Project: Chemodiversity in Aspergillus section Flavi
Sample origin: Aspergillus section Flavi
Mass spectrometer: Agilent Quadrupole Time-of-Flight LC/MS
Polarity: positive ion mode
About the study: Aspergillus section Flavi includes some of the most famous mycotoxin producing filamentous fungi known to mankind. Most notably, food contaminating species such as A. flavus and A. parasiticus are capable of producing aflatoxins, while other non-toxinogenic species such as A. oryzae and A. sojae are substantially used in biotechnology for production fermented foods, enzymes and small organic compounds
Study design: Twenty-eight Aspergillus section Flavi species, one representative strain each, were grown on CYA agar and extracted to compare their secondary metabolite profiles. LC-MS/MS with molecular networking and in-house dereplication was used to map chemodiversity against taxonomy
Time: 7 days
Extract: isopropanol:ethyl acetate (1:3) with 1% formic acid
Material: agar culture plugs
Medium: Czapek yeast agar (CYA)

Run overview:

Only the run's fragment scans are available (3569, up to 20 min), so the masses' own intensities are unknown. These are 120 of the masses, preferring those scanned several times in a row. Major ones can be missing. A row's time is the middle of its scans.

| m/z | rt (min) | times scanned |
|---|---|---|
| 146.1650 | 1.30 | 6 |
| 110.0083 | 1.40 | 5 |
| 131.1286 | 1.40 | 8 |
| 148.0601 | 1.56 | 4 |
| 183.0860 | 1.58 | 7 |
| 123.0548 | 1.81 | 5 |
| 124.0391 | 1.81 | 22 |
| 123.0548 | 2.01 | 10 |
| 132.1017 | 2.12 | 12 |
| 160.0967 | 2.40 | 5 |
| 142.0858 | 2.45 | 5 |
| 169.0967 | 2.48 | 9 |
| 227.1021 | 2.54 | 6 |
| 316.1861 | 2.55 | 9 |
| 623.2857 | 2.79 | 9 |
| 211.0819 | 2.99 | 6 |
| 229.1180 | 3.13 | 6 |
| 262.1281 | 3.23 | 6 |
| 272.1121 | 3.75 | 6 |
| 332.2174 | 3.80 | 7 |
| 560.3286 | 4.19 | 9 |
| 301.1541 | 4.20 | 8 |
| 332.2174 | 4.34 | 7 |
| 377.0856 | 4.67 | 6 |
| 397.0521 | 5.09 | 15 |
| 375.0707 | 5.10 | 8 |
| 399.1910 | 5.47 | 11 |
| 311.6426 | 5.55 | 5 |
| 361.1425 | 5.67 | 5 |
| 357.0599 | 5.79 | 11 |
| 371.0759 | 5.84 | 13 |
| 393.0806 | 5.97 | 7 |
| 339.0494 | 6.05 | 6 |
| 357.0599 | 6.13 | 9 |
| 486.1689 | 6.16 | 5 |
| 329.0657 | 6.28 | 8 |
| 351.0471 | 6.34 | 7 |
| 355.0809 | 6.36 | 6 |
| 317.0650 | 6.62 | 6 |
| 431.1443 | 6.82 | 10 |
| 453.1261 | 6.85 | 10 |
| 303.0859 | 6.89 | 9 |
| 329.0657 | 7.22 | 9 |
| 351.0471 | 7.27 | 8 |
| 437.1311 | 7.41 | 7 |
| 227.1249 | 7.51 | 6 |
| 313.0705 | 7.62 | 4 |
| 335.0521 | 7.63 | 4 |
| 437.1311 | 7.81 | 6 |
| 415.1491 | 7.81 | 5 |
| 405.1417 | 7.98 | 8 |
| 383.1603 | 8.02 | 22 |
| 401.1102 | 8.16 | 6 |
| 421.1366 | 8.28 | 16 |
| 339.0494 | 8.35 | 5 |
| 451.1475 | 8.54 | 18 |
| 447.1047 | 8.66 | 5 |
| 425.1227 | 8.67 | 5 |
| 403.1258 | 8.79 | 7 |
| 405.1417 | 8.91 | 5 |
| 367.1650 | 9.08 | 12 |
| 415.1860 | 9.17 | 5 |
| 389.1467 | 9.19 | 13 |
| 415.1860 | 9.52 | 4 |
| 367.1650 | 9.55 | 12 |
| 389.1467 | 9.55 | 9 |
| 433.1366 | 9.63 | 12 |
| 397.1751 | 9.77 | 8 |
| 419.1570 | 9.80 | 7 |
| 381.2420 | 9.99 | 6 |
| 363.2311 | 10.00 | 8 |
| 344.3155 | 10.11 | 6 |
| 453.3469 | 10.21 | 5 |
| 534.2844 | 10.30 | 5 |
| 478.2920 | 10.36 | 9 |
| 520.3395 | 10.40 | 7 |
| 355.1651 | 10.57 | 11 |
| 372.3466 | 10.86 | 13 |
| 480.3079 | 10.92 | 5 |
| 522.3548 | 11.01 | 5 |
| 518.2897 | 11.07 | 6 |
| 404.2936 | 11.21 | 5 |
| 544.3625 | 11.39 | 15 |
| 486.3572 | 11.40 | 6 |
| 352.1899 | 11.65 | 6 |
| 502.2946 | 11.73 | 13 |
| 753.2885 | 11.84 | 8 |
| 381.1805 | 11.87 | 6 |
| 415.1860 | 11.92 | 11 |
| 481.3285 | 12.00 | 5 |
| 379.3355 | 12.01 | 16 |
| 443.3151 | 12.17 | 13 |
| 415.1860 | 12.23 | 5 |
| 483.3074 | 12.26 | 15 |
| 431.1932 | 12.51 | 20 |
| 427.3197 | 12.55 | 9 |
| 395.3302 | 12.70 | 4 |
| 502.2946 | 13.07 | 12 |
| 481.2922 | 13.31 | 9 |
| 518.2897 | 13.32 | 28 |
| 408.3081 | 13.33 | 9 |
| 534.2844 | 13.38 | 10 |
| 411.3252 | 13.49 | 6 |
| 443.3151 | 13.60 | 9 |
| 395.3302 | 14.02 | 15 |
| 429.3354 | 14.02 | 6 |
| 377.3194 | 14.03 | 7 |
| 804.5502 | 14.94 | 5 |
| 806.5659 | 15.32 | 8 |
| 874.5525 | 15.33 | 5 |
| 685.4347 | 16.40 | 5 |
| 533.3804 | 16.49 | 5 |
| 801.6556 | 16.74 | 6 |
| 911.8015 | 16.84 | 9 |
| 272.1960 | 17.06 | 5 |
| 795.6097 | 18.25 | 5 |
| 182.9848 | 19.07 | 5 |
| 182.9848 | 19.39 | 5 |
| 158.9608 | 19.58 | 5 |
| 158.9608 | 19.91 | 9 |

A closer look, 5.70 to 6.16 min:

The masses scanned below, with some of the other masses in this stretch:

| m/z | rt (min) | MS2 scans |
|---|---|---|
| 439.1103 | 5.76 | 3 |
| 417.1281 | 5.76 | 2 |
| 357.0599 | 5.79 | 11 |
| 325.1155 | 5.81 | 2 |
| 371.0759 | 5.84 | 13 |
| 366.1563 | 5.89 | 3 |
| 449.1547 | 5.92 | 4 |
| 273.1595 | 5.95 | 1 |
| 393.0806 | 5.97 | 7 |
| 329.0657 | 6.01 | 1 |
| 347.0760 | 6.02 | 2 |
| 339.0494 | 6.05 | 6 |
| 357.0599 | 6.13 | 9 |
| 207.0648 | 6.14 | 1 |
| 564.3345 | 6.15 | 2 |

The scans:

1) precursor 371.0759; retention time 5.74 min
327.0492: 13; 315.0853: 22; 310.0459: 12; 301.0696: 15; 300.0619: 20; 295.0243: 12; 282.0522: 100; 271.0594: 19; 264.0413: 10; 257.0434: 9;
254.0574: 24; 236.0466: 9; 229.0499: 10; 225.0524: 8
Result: C19H15O8+; most likely C19H14O8 as [M+H]+. No structure assigned.
Assigned peaks:
- 327.0492 C17H11O7+ (C2H4O lost)
- 315.0853 C17H15O6+ (C2O2 lost)
- 310.0459 C17H10O6+•
- 301.0696 C16H13O6+ (C3H2O2 lost)
- 300.0619 C16H12O6+•
- 282.0522 C16H10O5+•
- 271.0594 C15H11O5+
- 257.0434 C14H9O5+
- 254.0574 C15H10O4+•
- 229.0499 C13H9O4+

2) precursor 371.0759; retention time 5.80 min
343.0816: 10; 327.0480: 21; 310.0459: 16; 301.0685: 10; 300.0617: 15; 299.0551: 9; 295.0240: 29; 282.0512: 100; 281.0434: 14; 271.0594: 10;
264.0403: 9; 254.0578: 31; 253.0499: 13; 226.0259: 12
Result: C19H15O8+; most likely C19H14O8 as [M+H]+. No structure assigned.
Assigned peaks:
- 343.0816 C18H15O7+ (CO lost)
- 327.0480 C17H11O7+ (C2H4O lost)
- 310.0459 C17H10O6+•
- 301.0685 C16H13O6+ (C3H2O2 lost)
- 300.0617 C16H12O6+•
- 299.0551 C16H11O6+ (C3H4O2 lost)
- 282.0512 C16H10O5+•
- 281.0434 C16H9O5+ (C3H6O3 lost)
- 271.0594 C15H11O5+
- 254.0578 C15H10O4+•
- 253.0499 C15H9O4+

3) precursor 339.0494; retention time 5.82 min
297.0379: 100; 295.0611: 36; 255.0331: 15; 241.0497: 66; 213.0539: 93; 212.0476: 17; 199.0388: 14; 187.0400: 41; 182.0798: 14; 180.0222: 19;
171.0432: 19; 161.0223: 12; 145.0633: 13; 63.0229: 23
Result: The ion is C18H11O7+. May be an in-source fragment.

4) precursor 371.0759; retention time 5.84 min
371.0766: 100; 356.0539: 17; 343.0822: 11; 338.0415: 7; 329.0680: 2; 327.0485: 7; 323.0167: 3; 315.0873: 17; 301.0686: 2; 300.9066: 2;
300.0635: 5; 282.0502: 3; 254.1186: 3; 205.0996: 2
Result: The ion is C19H15O8+. A better scan would help confirm this.

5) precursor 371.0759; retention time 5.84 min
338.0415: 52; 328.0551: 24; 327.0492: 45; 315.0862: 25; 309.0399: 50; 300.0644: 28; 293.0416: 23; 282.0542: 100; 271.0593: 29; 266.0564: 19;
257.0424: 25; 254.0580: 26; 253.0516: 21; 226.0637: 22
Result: The ion is C19H15O8+.
Assigned peaks:
- 338.0415 C18H10O7+•
- 327.0492 C17H11O7+ (C2H4O lost)
- 315.0862 C17H15O6+ (C2O2 lost)
- 309.0399 C17H9O6+ (C2H6O2 lost)
- 271.0593 C15H11O5+
- 266.0564 C16H10O4+•

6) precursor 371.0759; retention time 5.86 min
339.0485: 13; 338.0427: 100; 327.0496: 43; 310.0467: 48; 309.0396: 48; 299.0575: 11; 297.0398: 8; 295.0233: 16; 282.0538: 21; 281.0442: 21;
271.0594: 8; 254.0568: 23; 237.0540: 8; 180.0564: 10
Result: C19H15O8+; most likely C19H14O8 as [M+H]+. No structure assigned.
Assigned peaks:
- 338.0427 C18H10O7+•
- 327.0496 C17H11O7+ (C2H4O lost)
- 310.0467 C17H10O6+•
- 309.0396 C17H9O6+ (C2H6O2 lost)
- 297.0398 C16H9O6+ (C3H6O2 lost)
- 281.0442 C16H9O5+ (C3H6O3 lost)
- 271.0594 C15H11O5+
- 254.0568 C15H10O4+•
- 237.0540 C15H9O3+

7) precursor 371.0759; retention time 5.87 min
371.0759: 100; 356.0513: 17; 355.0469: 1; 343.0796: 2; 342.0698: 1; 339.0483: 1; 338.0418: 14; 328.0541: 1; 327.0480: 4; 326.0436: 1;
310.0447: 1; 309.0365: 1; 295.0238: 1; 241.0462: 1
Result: C19H15O8+; most likely C19H14O8 as [M+H]+. No structure assigned.
Assigned peaks:
- 371.0759 precursor
- 356.0513 C18H12O8+•
- 343.0796 C18H15O7+ (CO lost)
- 339.0483 C18H11O7+ (CH4O lost)
- 338.0418 C18H10O7+•
- 327.0480 C17H11O7+ (C2H4O lost)

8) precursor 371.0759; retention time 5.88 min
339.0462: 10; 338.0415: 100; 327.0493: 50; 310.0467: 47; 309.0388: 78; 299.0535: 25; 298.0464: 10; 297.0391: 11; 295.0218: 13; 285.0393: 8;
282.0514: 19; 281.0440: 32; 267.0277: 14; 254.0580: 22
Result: C19H15O8+; most likely C19H14O8 as [M+H]+. No structure assigned.
Assigned peaks:
- 338.0415 C18H10O7+•
- 327.0493 C17H11O7+ (C2H4O lost)
- 310.0467 C17H10O6+•
- 309.0388 C17H9O6+ (C2H6O2 lost)
- 299.0535 C16H11O6+ (C3H4O2 lost)
- 297.0391 C16H9O6+ (C3H6O2 lost)
- 285.0393 C15H9O6+ (C4H6O2 lost)
- 282.0514 C16H10O5+•
- 281.0440 C16H9O5+ (C3H6O3 lost)

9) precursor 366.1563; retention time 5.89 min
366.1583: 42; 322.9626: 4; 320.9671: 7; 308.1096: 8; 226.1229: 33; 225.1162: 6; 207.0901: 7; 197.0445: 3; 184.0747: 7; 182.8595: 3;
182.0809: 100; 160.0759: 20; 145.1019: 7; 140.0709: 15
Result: Formula C16H20FN5O4 ([M+H]+), rings plus double bonds: 9. No structure assigned.
Assigned peaks:
- 366.1583 precursor
- 184.0747 C12H10NO+
- 145.1019 C8H14FO+

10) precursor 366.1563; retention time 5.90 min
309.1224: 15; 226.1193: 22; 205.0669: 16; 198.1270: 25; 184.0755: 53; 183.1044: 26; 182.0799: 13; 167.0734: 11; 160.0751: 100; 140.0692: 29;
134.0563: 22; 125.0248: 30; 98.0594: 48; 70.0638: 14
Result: Ion C16H21FN5O4+; neutral C16H20FN5O4, RDBE 9; structure open.
Assigned peaks:
- 198.1270 C14H16N+
- 183.1044 C8H12FN4+
- 182.0799 C9H12NO3+
- 160.0751 C10H10NO+
- 134.0563 C3H8N3O3+
- 98.0594 C5H8NO+

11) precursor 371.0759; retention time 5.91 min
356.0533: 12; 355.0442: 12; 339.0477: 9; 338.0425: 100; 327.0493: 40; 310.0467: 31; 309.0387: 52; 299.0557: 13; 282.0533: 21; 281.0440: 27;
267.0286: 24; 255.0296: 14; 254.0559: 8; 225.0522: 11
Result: C19H15O8+; most likely C19H14O8 as [M+H]+. No structure assigned.
Assigned peaks:
- 356.0533 C18H12O8+•
- 355.0442 C18H11O8+ (CH4 lost)
- 338.0425 C18H10O7+•
- 327.0493 C17H11O7+ (C2H4O lost)
- 310.0467 C17H10O6+•
- 309.0387 C17H9O6+ (C2H6O2 lost)
- 281.0440 C16H9O5+ (C3H6O3 lost)

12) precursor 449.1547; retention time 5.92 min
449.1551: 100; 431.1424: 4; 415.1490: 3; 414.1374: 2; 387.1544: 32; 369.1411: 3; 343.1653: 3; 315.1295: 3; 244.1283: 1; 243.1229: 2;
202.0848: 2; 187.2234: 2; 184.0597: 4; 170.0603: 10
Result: Level 4: C21H24N2O9 | [M+H]+.
Assigned peaks:
- 449.1551 precursor
- 431.1424 C21H23N2O8+ (H2O lost)
- 387.1544 C20H23N2O6+ (CH2O3 lost)
- 369.1411 C17H23NO8+•
- 343.1653 C19H23N2O4+
- 243.1229 C12H19O5+
- 202.0848 C12H12NO2+
- 184.0597 C8H10NO4+
- 170.0603 C11H8NO+

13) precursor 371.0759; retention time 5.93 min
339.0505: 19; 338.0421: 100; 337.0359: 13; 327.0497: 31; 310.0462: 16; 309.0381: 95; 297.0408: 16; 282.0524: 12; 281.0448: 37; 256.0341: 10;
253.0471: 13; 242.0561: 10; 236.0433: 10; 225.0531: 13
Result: C19H15O8+; most likely C19H14O8 as [M+H]+. No structure assigned.
Assigned peaks:
- 339.0505 C18H11O7+ (CH4O lost)
- 338.0421 C18H10O7+•
- 327.0497 C17H11O7+ (C2H4O lost)
- 310.0462 C17H10O6+•
- 309.0381 C17H9O6+ (C2H6O2 lost)
- 282.0524 C16H10O5+•
- 281.0448 C16H9O5+ (C3H6O3 lost)
- 242.0561 C14H10O4+•
- 225.0531 C14H9O3+

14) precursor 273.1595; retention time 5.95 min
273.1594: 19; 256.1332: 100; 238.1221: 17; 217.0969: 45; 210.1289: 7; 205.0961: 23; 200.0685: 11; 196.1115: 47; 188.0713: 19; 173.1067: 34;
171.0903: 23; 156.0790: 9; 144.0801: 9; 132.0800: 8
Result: C16H21N2O2+; most likely C16H20N2O2 as [M+H]+. No structure assigned.
Possible structures for C16H20N2O2 [M+H]+ (probability):
- CC(C)=CCc1cccc2[nH]cc(CC(N)C(=O)O)c12 (35%)
- 7-(3-methylbut-2-enyl)-tryptophan, CC(C)=CCc1cccc2c(CC(N)C(=O)O)c[nH]c12 (11%)
- CC(C)=CCc1[nH]c2ccccc2c1CC(N)C(=O)O (4%)
- something else (50%)
Assigned peaks:
- 273.1594 precursor
- 256.1332 C16H18NO2+ (NH3 lost)
- 238.1221 C16H16NO+ (H2O + NH3 lost)
- 217.0969 C12H13N2O2+ (C4H8 lost)
- 205.0961 C11H13N2O2+ (C5H8 lost)
- 196.1115 C14H14N+ (C2H7NO2 lost)
- 173.1067 C11H13N2+
- 171.0903 C11H11N2+
- 144.0801 C10H10N+
- 132.0800 C9H10N+

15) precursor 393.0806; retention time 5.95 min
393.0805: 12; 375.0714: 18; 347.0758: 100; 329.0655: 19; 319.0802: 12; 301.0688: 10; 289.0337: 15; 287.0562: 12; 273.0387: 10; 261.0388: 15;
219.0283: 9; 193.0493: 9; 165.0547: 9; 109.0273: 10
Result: C18H17O10+; most likely C18H16O10 as [M+H]+. No structure assigned.
Assigned peaks:
- 393.0805 precursor
- 375.0714 C18H15O9+ (H2O lost)
- 347.0758 C17H15O8+ (CH2O2 lost)
- 329.0655 C17H13O7+ (CH2O2 + H2O lost)
- 319.0802 C16H15O7+ (C2H2O3 lost)
- 301.0688 C16H13O6+ (C2H4O4 lost)
- 289.0337 C14H9O7+
- 273.0387 C14H9O6+
- 261.0388 C13H9O6+
- 219.0283 C11H7O5+
- 193.0493 C10H9O4+
- 165.0547 C9H9O3+
- 109.0273 C6H5O2+

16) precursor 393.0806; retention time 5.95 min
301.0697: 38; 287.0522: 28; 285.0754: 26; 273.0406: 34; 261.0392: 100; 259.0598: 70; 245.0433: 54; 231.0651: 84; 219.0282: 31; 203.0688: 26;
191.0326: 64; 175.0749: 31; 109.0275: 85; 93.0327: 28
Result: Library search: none. No confident formula. Precursor loses C5H8O4 to 261.0392.

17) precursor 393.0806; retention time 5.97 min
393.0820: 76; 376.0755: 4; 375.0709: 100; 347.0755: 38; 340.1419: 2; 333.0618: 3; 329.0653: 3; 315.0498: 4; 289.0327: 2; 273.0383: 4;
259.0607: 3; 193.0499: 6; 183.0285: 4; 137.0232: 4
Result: C18H17O10+; most likely C18H16O10 as [M+H]+. No structure assigned. A better scan would help confirm this.
Assigned peaks:
- 393.0820 precursor
- 375.0709 C18H15O9+ (H2O lost)
- 347.0755 C17H15O8+ (CH2O2 lost)
- 193.0499 C10H9O4+

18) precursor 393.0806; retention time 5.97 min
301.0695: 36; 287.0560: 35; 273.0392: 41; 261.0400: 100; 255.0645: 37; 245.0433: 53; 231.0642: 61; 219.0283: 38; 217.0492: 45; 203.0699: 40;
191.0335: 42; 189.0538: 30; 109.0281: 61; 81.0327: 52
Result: C18H17O10+; most likely C18H16O10 as [M+H]+. No structure assigned.
Assigned peaks:
- 301.0695 C16H13O6+ (C2H4O4 lost)
- 273.0392 C14H9O6+
- 255.0645 C15H11O4+
- 245.0433 C13H9O5+
- 231.0642 C13H11O4+
- 219.0283 C11H7O5+
- 217.0492 C12H9O4+
- 203.0699 C12H11O3+
- 191.0335 C10H7O4+
- 189.0538 C11H9O3+
- 109.0281 C6H5O2+
- 81.0327 C5H5O+

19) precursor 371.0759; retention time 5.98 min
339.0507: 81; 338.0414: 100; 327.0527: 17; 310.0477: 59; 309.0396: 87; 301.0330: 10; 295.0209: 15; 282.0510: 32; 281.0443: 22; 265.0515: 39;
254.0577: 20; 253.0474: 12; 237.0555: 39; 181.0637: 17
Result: C19H15O8+; most likely C19H14O8 as [M+H]+. No structure assigned.
Assigned peaks:
- 339.0507 C18H11O7+ (CH4O lost)
- 338.0414 C18H10O7+•
- 310.0477 C17H10O6+•
- 309.0396 C17H9O6+ (C2H6O2 lost)
- 301.0330 C15H9O7+ (C4H6O lost)
- 282.0510 C16H10O5+•
- 281.0443 C16H9O5+ (C3H6O3 lost)
- 254.0577 C15H10O4+•
- 181.0637 C13H9O+

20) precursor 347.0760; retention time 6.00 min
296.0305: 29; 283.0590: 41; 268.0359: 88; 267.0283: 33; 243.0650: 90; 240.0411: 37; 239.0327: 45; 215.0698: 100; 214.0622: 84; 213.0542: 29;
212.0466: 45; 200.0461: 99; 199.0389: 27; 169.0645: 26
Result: The ion is C17H15O8+.
Assigned peaks:
- 283.0590 C16H11O5+ (CH2O2 + H2O lost)
- 268.0359 C15H8O5+•
- 243.0650 C14H11O4+
- 240.0411 C14H8O4+•
- 215.0698 C13H11O3+
- 214.0622 C13H10O3+•
- 213.0542 C13H9O3+
- 212.0466 C13H8O3+•
- 200.0461 C12H8O3+•
- 199.0389 C12H7O3+
- 169.0645 C12H9O+

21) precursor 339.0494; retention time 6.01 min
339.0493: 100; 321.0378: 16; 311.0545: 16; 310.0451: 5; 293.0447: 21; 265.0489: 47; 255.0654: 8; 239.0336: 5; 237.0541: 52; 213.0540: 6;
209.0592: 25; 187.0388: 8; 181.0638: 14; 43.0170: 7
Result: The ion is C18H11O7+.
Assigned peaks:
- 339.0493 precursor
- 311.0545 C17H11O6+ (CO lost)
- 293.0447 C17H9O5+ (CH2O2 lost)
- 265.0489 C16H9O4+ (C2H2O3 lost)
- 255.0654 C15H11O4+ (C3O3 lost)
- 237.0541 C15H9O3+
- 209.0592 C14H9O2+
- 187.0388 C11H7O3+
- 43.0170 C2H3O+

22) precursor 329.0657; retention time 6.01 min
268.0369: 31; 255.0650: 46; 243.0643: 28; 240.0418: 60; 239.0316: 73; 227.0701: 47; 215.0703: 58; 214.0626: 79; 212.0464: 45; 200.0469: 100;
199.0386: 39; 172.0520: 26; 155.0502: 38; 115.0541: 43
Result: C17H13O7+; most likely C17H12O7 as [M+H]+. No structure assigned. Likely class: Coumarins and derivatives.
Possible structures for C17H12O7 [M+H]+ (probability):
- aflatoxin G1, COc1cc2c(c3oc(=O)c4c(c13)CCOC4=O)C1C=COC1O2 (24%)
- Aflatoxin M1, COc1cc2c(c3oc(=O)c4c(c13)CCC4=O)C1(O)C=COC1O2 (6%)
- something else (70%)
Assigned peaks:
- 268.0369 C15H8O5+•
- 255.0650 C15H11O4+ (C2H2O3 lost)
- 243.0643 C14H11O4+ (C3H2O3 lost)
- 240.0418 C14H8O4+•
- 227.0701 C14H11O3+
- 215.0703 C13H11O3+
- 214.0626 C13H10O3+•
- 212.0464 C13H8O3+•
- 200.0469 C12H8O3+•
- 199.0386 C12H7O3+
- 172.0520 C11H8O2+•
- 115.0541 C9H7+

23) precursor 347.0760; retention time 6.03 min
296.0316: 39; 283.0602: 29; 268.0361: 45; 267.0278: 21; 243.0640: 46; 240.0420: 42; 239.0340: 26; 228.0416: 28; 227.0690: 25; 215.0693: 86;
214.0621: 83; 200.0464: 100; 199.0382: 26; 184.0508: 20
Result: Level 3: related to the [M+H]+ ion of aflatoxin G1, COc1cc2c(c3oc(=O)c4c(c13)CCOC4=O)C1C=COC1O2, with +H2O (+18.0106 Da). Ion formula C17H15O8+. The link is tentative.
Assigned peaks:
- 283.0602 C16H11O5+ (CH2O2 + H2O lost)
- 268.0361 C15H8O5+•
- 243.0640 C14H11O4+
- 240.0420 C14H8O4+•
- 228.0416 C13H8O4+•
- 227.0690 C14H11O3+
- 215.0693 C13H11O3+
- 214.0621 C13H10O3+•
- 200.0464 C12H8O3+•
- 199.0382 C12H7O3+
- 184.0508 C12H8O2+•

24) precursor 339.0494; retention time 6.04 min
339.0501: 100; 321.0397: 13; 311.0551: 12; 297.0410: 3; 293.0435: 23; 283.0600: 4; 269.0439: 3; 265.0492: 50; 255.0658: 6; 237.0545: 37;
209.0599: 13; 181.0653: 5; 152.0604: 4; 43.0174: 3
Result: C18H11O7+; most likely C18H10O7 as [M+H]+. No structure assigned.
Possible structures for C18H10O7 [M+H]+ (probability):
- O=C1c2cc(O)c(O)c(O)c2C(=O)c2c1cc1cc(O)ccc1c2O (in silico) (6%)
- Cc1cc2cc3c(c(O)c2c(=O)o1)C(=O)c1c(O)cc(O)cc1C3=O (4%)
- O=C1C2=CC=CC(=O)C2(O)C(=O)c2c1cc1c(c2O)C2C=COC2O1 (4%)
- something else (86%)
Assigned peaks:
- 339.0501 precursor
- 311.0551 C17H11O6+ (CO lost)
- 293.0435 C17H9O5+ (CH2O2 lost)
- 283.0600 C16H11O5+ (C2O2 lost)
- 269.0439 C15H9O5+ (C3H2O2 lost)
- 265.0492 C16H9O4+ (C2H2O3 lost)
- 255.0658 C15H11O4+ (C3O3 lost)
- 237.0545 C15H9O3+
- 209.0599 C14H9O2+
- 43.0174 C2H3O+

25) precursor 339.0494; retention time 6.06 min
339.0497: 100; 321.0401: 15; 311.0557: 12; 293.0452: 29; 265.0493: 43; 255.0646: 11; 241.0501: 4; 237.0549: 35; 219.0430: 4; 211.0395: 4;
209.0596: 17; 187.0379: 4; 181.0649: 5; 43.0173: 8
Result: C18H11O7+; most likely C18H10O7 as [M+H]+. No structure assigned.
Possible structures for C18H10O7 [M+H]+ (probability):
- O=C1c2cc(O)c(O)c(O)c2C(=O)c2c1cc1cc(O)ccc1c2O (in silico) (6%)
- Cc1cc2cc3c(c(O)c2c(=O)o1)C(=O)c1c(O)cc(O)cc1C3=O (4%)
- O=C1C2=CC=CC(=O)C2(O)C(=O)c2c1cc1c(c2O)C2C=COC2O1 (4%)
- something else (86%)
Assigned peaks:
- 339.0497 precursor
- 311.0557 C17H11O6+ (CO lost)
- 265.0493 C16H9O4+ (C2H2O3 lost)
- 255.0646 C15H11O4+ (C3O3 lost)
- 237.0549 C15H9O3+
- 209.0596 C14H9O2+
- 187.0379 C11H7O3+
- 43.0173 C2H3O+

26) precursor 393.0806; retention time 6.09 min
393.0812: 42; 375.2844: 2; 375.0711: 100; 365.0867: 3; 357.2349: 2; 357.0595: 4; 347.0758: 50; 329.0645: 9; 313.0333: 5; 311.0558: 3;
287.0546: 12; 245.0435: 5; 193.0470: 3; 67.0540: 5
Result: C18H17O10+; most likely C18H16O10 as [M+H]+. No structure assigned. A better scan would help confirm this.
Assigned peaks:
- 393.0812 precursor
- 375.0711 C18H15O9+ (H2O lost)
- 347.0758 C17H15O8+ (CH2O2 lost)
- 329.0645 C17H13O7+ (CH2O2 + H2O lost)
- 313.0333 C16H9O7+
- 287.0546 C15H11O6+
- 245.0435 C13H9O5+
- 67.0540 C5H7+

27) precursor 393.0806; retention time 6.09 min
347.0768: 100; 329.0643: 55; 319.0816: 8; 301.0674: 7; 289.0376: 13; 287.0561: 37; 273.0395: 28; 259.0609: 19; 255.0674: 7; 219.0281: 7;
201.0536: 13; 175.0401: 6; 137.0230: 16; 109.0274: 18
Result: C18H17O10+; most likely C18H16O10 as [M+H]+. No structure assigned.
Assigned peaks:
- 347.0768 C17H15O8+ (CH2O2 lost)
- 329.0643 C17H13O7+ (CH2O2 + H2O lost)
- 319.0816 C16H15O7+ (C2H2O3 lost)
- 273.0395 C14H9O6+
- 219.0281 C11H7O5+
- 201.0536 C12H9O3+
- 137.0230 C7H5O3+
- 109.0274 C6H5O2+

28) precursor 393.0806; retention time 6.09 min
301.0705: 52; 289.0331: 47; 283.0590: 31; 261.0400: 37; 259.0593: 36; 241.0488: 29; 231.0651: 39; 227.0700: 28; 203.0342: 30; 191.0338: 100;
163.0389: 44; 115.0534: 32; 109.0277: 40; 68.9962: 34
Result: Ion formula probably C18H17O10+.
Assigned peaks:
- 301.0705 C16H13O6+ (C2H4O4 lost)
- 289.0331 C14H9O7+
- 283.0590 C16H11O5+
- 259.0593 C14H11O5+
- 241.0488 C14H9O4+
- 231.0651 C13H11O4+
- 227.0700 C14H11O3+
- 203.0342 C11H7O4+
- 191.0338 C10H7O4+
- 163.0389 C9H7O3+
- 115.0534 C9H7+
- 109.0277 C6H5O2+
- 68.9962 C3HO2+

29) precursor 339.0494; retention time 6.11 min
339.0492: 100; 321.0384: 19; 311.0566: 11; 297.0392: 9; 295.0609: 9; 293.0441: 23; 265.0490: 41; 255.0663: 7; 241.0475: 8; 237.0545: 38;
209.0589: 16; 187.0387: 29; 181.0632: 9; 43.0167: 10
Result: C18H11O7+; most likely C18H10O7 as [M+H]+. No structure assigned.
Possible structures for C18H10O7 [M+H]+ (probability):
- O=C1c2cc(O)c(O)c(O)c2C(=O)c2c1cc1cc(O)ccc1c2O (in silico) (6%)
- Cc1cc2cc3c(c(O)c2c(=O)o1)C(=O)c1c(O)cc(O)cc1C3=O (4%)
- O=C1C2=CC=CC(=O)C2(O)C(=O)c2c1cc1c(c2O)C2C=COC2O1 (4%)
- something else (86%)
Assigned peaks:
- 339.0492 precursor
- 297.0392 C16H9O6+ (C2H2O lost)
- 293.0441 C17H9O5+ (CH2O2 lost)
- 265.0490 C16H9O4+ (C2H2O3 lost)
- 237.0545 C15H9O3+
- 209.0589 C14H9O2+
- 187.0387 C11H7O3+
- 43.0167 C2H3O+

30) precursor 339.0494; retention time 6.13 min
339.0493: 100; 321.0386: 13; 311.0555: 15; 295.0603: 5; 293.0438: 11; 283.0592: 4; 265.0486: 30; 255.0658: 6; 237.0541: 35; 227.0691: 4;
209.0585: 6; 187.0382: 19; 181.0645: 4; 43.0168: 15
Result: C18H11O7+; most likely C18H10O7 as [M+H]+. No structure assigned.
Possible structures for C18H10O7 [M+H]+ (probability):
- O=C1c2cc(O)c(O)c(O)c2C(=O)c2c1cc1cc(O)ccc1c2O (in silico) (6%)
- Cc1cc2cc3c(c(O)c2c(=O)o1)C(=O)c1c(O)cc(O)cc1C3=O (4%)
- O=C1C2=CC=CC(=O)C2(O)C(=O)c2c1cc1c(c2O)C2C=COC2O1 (4%)
- something else (86%)
Assigned peaks:
- 339.0493 precursor
- 311.0555 C17H11O6+ (CO lost)
- 295.0603 C17H11O5+ (CO2 lost)
- 293.0438 C17H9O5+ (CH2O2 lost)
- 283.0592 C16H11O5+ (C2O2 lost)
- 265.0486 C16H9O4+ (C2H2O3 lost)
- 255.0658 C15H11O4+ (C3O3 lost)
- 237.0541 C15H9O3+
- 209.0585 C14H9O2+
- 187.0382 C11H7O3+
- 43.0168 C2H3O+

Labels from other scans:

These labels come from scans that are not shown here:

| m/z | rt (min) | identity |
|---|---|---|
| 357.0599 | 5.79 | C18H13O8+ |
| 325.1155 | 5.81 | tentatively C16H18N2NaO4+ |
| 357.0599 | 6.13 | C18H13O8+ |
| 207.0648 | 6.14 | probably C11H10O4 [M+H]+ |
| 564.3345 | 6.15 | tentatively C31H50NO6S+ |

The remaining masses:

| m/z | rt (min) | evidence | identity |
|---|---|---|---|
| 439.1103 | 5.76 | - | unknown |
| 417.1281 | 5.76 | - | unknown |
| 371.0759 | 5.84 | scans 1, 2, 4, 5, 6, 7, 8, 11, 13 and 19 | probably C19H14O8 [M+H]+ |
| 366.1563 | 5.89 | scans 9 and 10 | probably C16H20FN5O4 [M+H]+ |
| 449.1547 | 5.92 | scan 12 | probably C21H24N2O9 [M+H]+ |
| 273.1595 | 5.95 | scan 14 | probably C16H20N2O2 [M+H]+ |
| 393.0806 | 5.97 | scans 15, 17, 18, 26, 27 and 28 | probably C18H16O10 [M+H]+ |
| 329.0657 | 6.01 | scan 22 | probably C17H12O7 [M+H]+ |
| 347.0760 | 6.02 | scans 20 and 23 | C17H15O8+ |
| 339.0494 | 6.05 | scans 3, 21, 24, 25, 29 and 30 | probably C18H10O7 [M+H]+ |